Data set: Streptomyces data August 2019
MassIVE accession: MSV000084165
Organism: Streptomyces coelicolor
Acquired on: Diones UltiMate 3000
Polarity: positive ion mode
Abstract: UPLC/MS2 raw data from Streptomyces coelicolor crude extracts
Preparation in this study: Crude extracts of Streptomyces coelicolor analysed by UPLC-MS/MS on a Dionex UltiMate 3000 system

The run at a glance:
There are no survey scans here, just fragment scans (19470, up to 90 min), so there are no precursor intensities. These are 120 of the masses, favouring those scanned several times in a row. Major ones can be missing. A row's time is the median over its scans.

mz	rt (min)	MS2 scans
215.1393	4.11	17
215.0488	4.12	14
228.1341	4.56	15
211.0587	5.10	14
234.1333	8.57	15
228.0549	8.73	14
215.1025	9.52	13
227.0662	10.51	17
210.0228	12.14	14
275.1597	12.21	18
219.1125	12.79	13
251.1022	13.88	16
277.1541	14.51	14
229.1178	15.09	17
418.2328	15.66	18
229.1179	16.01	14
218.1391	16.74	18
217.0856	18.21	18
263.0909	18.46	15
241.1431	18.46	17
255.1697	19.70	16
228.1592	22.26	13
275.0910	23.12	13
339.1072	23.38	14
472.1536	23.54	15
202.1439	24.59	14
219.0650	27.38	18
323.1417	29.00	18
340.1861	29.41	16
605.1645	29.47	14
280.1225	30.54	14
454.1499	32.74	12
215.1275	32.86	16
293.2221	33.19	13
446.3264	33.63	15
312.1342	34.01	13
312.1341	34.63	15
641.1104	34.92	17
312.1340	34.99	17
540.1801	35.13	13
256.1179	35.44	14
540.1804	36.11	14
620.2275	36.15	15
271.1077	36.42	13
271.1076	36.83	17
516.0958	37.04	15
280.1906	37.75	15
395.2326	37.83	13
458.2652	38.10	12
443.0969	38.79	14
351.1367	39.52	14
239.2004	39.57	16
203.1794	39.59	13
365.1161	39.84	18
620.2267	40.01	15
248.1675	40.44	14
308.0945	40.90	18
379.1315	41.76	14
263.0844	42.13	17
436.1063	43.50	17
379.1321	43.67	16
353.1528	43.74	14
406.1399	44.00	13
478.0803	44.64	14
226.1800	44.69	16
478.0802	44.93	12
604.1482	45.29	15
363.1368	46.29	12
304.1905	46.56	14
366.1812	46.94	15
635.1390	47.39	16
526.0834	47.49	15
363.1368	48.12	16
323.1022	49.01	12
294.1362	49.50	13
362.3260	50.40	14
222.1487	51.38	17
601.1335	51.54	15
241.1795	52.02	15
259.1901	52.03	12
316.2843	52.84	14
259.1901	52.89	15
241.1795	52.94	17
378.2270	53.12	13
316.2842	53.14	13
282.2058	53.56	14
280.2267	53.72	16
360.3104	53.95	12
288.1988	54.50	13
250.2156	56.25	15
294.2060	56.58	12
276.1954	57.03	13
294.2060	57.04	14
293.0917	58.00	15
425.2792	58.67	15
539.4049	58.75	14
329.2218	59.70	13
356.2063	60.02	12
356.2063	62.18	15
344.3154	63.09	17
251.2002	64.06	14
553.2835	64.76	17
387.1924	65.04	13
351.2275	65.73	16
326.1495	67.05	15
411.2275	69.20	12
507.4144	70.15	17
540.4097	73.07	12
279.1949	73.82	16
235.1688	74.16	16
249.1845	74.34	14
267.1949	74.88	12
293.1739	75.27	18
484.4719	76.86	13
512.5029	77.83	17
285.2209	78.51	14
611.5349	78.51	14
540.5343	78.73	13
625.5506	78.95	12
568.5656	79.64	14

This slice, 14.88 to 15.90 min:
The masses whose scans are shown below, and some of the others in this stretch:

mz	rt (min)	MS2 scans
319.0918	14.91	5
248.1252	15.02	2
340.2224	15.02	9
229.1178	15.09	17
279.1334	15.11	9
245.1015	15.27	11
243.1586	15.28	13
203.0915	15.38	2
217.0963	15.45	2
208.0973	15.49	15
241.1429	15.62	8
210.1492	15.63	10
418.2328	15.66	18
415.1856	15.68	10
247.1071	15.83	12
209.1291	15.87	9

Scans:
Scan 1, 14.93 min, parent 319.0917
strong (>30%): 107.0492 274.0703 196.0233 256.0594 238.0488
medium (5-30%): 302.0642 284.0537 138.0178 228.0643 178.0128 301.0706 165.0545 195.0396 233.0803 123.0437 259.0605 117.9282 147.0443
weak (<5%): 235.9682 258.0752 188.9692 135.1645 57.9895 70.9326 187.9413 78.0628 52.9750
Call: C15H15N2O6+; most likely C15H14N2O6 as [M+H]+. No structure assigned. Confidence 0.86.
Fragment ions: 107.0492 C7H7O+; 123.0437 C7H7O2+; 138.0178 C6H4NO3+; 147.0443 C9H7O2+; 165.0545 C9H9O3+; 195.0396 C8H7N2O4+; 196.0233 C8H6NO5+; 228.0643 C13H10NO3+; 233.0803 C13H13O4+; 238.0488 C14H8NO3+; 256.0594 C14H10NO4+; 258.0752 C14H12NO4+; 259.0605 C14H11O5+; 274.0703 C14H12NO5+; 284.0537 C15H10NO5+; 302.0642 C15H12NO6+

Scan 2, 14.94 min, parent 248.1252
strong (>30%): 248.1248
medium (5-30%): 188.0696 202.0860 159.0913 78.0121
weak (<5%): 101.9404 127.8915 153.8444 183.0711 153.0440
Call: Ion formula C12H19NNaO3+; adduct and structure open. Another ion of the same compound would help confirm this.

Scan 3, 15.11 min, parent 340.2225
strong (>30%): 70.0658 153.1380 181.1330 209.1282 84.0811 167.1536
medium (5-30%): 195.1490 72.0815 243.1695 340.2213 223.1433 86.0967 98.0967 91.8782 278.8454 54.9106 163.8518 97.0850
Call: C17H30N3O4+; most likely C17H29N3O4 as [M+H]+. No structure assigned. Confidence 0.77.
Fragment ions: 70.0658 C4H8N+; 72.0815 C4H10N+; 84.0811 C5H10N+; 86.0967 C5H12N+; 98.0967 C6H12N+; 153.1380 C9H17N2+; 167.1536 C10H19N2+; 181.1330 C10H17N2O+; 195.1490 C11H19N2O+; 209.1282 C11H17N2O2+; 223.1433 C12H19N2O2+; 243.1695 C12H23N2O3+; 340.2213 C17H30N3O4+ precursor

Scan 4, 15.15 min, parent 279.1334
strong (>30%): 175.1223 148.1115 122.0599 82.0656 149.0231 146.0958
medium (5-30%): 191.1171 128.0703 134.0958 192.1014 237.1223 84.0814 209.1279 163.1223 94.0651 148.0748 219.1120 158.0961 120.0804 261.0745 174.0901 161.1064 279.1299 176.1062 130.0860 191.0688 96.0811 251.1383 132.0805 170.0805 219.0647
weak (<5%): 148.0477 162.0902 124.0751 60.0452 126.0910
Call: Tentative composition C14H19N2O4+. Confidence 0.52.
Fragment ions: 60.0452 C2H6NO+; 82.0656 C5H8N+; 84.0814 C5H10N+; 94.0651 C6H8N+; 96.0811 C6H10N+; 120.0804 C8H10N+; 122.0599 C7H8NO+; 124.0751 C7H10NO+; 126.0910 C7H12NO+; 128.0703 C6H10NO2+; 130.0860 C6H12NO2+; 132.0805 C9H10N+; 134.0958 C9H12N+; 146.0958 C10H12N+; 148.0748 C9H10NO+; 148.1115 C10H14N+; 149.0231 C8H5O3+; 158.0961 C11H12N+; 161.1064 C10H13N2+; 162.0902 C10H12NO+; 163.1223 C10H15N2+; 170.0805 C8H12NO3+; 174.0901 C11H12NO+; 175.1223 C11H15N2+; 176.1062 C11H14NO+; 191.0688 C11H11O3+; 191.1171 C11H15N2O+; 192.1014 C11H14NO2+; 209.1279 C11H17N2O2+; 219.0647 C12H11O4+; 219.1120 C12H15N2O2+; 237.1223 C12H17N2O3+; 251.1383 C13H19N2O3+; 279.1299 C14H19N2O4+ precursor

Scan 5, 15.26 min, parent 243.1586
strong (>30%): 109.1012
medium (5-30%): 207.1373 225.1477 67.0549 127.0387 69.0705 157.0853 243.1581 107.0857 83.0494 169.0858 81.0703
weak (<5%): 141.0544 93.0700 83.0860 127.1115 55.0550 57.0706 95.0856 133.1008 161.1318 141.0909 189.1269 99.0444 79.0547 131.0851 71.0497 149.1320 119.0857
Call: C13H23O4+; most likely C13H22O4 as [M+H]+. No structure assigned. Confidence 0.92.
Fragment ions: 55.0550 C4H7+; 57.0706 C4H9+; 67.0549 C5H7+; 69.0705 C5H9+; 81.0703 C6H9+; 83.0494 C5H7O+; 83.0860 C6H11+; 93.0700 C7H9+; 107.0857 C8H11+; 109.1012 C8H13+; 127.0387 C6H7O3+; 127.1115 C8H15O+; 141.0544 C7H9O3+; 157.0853 C8H13O3+; 169.0858 C9H13O3+; 207.1373 C13H19O2+; 225.1477 C13H21O3+; 243.1581 C13H23O4+ precursor

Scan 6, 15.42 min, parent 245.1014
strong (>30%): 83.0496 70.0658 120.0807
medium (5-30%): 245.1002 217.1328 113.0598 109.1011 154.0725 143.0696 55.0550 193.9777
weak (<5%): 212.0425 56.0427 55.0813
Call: Mass differences fit C5H8O4 to 113.0598, C6H10O5 to 83.0496. Small ions: 120.0807 C8H10N+, 113.0598 C6H9O2+, 109.1011 C8H13+, 83.0496 C5H7O+, 70.0658 C4H8N+, 55.0550 C4H7+. Possible markers: 120.0807 (phenylalanine immonium), 70.0658 (proline immonium).

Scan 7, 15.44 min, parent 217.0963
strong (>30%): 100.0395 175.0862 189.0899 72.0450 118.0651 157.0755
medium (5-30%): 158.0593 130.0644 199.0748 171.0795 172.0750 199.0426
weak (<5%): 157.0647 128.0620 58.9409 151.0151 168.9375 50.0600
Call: [M+H]+ of C12H12N2O2; a weak lead is N-Acetyl-beta-oxotryptamine, CC(=O)NCC(=O)c1c[nH]c2ccccc12 or something close to it. Confidence 0.52. Class: Indoles and derivatives.
Structure candidates for C12H12N2O2 [M+H]+, most likely first: N-Acetyl-beta-oxotryptamine, CC(=O)NCC(=O)c1c[nH]c2ccccc12: 44%; not listed: 56%
Fragment ions: 72.0450 C3H6NO+; 100.0395 C4H6NO2+; 118.0651 C8H8N+; 130.0644 C9H8N+; 157.0647 C11H9O+; 157.0755 C10H9N2+; 158.0593 C10H8NO+; 172.0750 C11H10NO+; 175.0862 C10H11N2O+

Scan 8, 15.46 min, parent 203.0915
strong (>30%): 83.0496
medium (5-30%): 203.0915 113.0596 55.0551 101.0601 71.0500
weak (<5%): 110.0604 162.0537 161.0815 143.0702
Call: C9H15O5+; most likely C9H14O5 as [M+H]+. No structure assigned. Confidence 0.74. Class: Carboxylic acids and derivatives.
Structure candidates, most likely first: CC(=O)OCC12COC(C)(OC1)OC2 as [M+H]+: 11%; [3-(acetyloxymethyl)oxetan-3-yl]methyl acetate, CC(=O)OCC1(COC(C)=O)COC1 as [M+H]+: 11%; CC(=O)OCC(CO)(CO)COC(C)=O as [M+H-H2O]+: 10%; not listed: 68%
Fragment ions: 55.0551 C4H7+; 71.0500 C4H7O+; 83.0496 C5H7O+; 101.0601 C5H9O2+; 113.0596 C6H9O2+; 203.0915 C9H15O5+ precursor

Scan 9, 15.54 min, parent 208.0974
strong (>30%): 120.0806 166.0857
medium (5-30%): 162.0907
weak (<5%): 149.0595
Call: Likely N-acetylphenylalanine, CC(=O)NC(Cc1ccccc1)C(=O)O or a close isomer (C11H13NO3, [M+H]+). Confidence 0.75. Class: Carboxylic acids and derivatives.
Structure candidates for C11H13NO3 [M+H]+, most likely first: N-acetylphenylalanine, CC(=O)NC(Cc1ccccc1)C(=O)O: 46%; not listed: 54%
Fragment ions: 120.0806 C8H10N+; 162.0907 C10H12NO+; 166.0857 C9H12NO2+

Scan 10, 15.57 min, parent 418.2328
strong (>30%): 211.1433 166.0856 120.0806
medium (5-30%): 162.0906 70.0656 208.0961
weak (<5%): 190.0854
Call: C22H32N3O5+; most likely C22H31N3O5 as [M+H]+. No structure assigned. Confidence 0.85.
Fragment ions: 70.0656 C4H8N+; 120.0806 C8H10N+; 162.0906 C10H12NO+; 166.0856 C9H12NO2+; 208.0961 C11H14NO3+; 211.1433 C11H19N2O2+

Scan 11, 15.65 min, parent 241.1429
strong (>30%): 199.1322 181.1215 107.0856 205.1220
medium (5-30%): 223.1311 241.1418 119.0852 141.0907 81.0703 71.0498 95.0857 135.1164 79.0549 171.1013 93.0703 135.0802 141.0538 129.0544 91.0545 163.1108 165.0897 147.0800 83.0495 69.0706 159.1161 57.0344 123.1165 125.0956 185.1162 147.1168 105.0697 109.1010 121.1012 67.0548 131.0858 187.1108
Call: C13H21O4+; most likely C13H20O4 as [M+H]+. No structure assigned. Confidence 0.89.
Fragment ions: 57.0344 C3H5O+; 67.0548 C5H7+; 69.0706 C5H9+; 71.0498 C4H7O+; 79.0549 C6H7+; 81.0703 C6H9+; 83.0495 C5H7O+; 91.0545 C7H7+; 93.0703 C7H9+; 95.0857 C7H11+; 105.0697 C8H9+; 107.0856 C8H11+; 109.1010 C8H13+; 119.0852 C9H11+; 121.1012 C9H13+; 123.1165 C9H15+; 125.0956 C8H13O+; 129.0544 C6H9O3+; 131.0858 C10H11+; 135.0802 C9H11O+; 135.1164 C10H15+; 141.0538 C7H9O3+; 141.0907 C8H13O2+; 147.0800 C10H11O+; 147.1168 C11H15+; 159.1161 C12H15+; 163.1108 C11H15O+; 165.0897 C10H13O2+; 171.1013 C9H15O3+; 181.1215 C11H17O2+; 185.1162 C10H17O3+; 187.1108 C13H15O+; 199.1322 C11H19O3+; 205.1220 C13H17O2+; 223.1311 C13H19O3+; 241.1418 C13H21O4+ precursor

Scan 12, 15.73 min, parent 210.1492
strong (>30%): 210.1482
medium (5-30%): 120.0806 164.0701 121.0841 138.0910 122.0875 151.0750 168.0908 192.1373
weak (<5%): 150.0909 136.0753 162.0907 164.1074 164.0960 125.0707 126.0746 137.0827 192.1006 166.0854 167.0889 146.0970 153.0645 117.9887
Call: C12H20NO2+; most likely C12H19NO2 as [M+H]+. No structure assigned. Confidence 0.96.
Structure candidates for C12H19NO2 [M+H]+, most likely first: Fepradinol, CC(C)(CO)NCC(O)c1ccccc1: 19%; not listed: 81%
Fragment ions: 120.0806 C8H10N+; 136.0753 C8H10NO+; 138.0910 C8H12NO+; 150.0909 C9H12NO+; 151.0750 C9H11O2+; 162.0907 C10H12NO+; 164.1074 C10H14NO+; 166.0854 C9H12NO2+; 192.1373 C12H18NO+; 210.1482 C12H20NO2+ precursor

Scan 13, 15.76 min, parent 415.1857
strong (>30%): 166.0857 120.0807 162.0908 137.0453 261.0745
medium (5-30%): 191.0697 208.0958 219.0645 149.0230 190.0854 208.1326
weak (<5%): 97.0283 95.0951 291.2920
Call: Ion formula C22H27N2O6+; adduct and structure open. Confidence 0.98. Class: Carboxylic acids and derivatives.
Fragment ions: 120.0807 C8H10N+; 149.0230 C8H5O3+; 162.0908 C10H12NO+; 166.0857 C9H12NO2+; 190.0854 C11H12NO2+; 191.0697 C11H11O3+; 208.0958 C11H14NO3+; 208.1326 C12H18NO2+; 219.0645 C12H11O4+; 261.0745 C14H13O5+

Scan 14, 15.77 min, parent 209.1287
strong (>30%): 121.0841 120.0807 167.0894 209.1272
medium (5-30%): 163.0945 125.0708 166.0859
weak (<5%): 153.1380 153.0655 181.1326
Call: Tentative composition C11H17N2O2+. Much of the strong signal is not assigned to this ion.

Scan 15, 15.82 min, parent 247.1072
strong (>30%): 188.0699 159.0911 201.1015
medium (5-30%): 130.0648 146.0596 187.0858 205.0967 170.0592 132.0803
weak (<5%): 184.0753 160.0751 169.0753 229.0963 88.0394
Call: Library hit: N-Acetyltryptophan; C13H14N2O3; [M+H]+; CC(O)=NC(Cc1c[nH]c2ccccc12)C(=O)O.
Fragment ions: 88.0394 C3H6NO2+; 130.0648 C9H8N+ indolylmethyl (quinolinium); 132.0803 C9H10N+ from *Cc1c[nH]c2ccccc12; 146.0596 C9H8NO+; 159.0911 C10H11N2+ tryptophan immonium; 160.0751 C10H10NO+; 169.0753 C11H9N2+; 170.0592 C11H8NO+; 184.0753 C12H10NO+; 187.0858 C11H11N2O+; 188.0699 C11H10NO2+ from *C(Cc1c[nH]c2ccccc12)C(=O)O; 201.1015 C12H13N2O+; 205.0967 C11H13N2O2+; 229.0963 C13H13N2O2+

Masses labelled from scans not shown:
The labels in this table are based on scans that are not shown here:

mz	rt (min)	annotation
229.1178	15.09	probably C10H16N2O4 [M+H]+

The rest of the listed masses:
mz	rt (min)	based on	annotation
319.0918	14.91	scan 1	probably C15H14N2O6 [M+H]+
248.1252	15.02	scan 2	probably C12H19NNaO3+
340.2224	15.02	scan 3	probably C17H29N3O4 [M+H]+
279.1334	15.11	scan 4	tentatively C14H19N2O4+
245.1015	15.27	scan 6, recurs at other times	unknown (perhaps background, or a peak's tail)
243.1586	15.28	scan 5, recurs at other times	probably C13H22O4 [M+H]+ (perhaps background, or a peak's tail)
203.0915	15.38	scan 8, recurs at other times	probably C9H14O5 [M+H]+ (perhaps background, or a peak's tail)
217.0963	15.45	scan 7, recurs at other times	tentatively N-Acetyl-beta-oxotryptamine or an isomer, C12H12N2O2 [M+H]+ (perhaps background, or a peak's tail)
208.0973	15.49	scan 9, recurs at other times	likely N-acetylphenylalanine or an isomer, C11H13NO3 [M+H]+ (perhaps background, or a peak's tail)
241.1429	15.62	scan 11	probably C13H20O4 [M+H]+
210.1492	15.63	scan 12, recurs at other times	probably C12H19NO2 [M+H]+ (perhaps background, or a peak's tail)
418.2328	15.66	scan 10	probably C22H31N3O5 [M+H]+
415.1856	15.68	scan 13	C22H27N2O6+
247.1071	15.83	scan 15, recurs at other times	putatively N-Acetyltryptophan, C13H14N2O3 [M+H]+ (perhaps background, or a peak's tail)
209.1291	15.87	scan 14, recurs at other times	tentatively C11H17N2O2+ (the spectrum may be mixed) (perhaps background, or a peak's tail)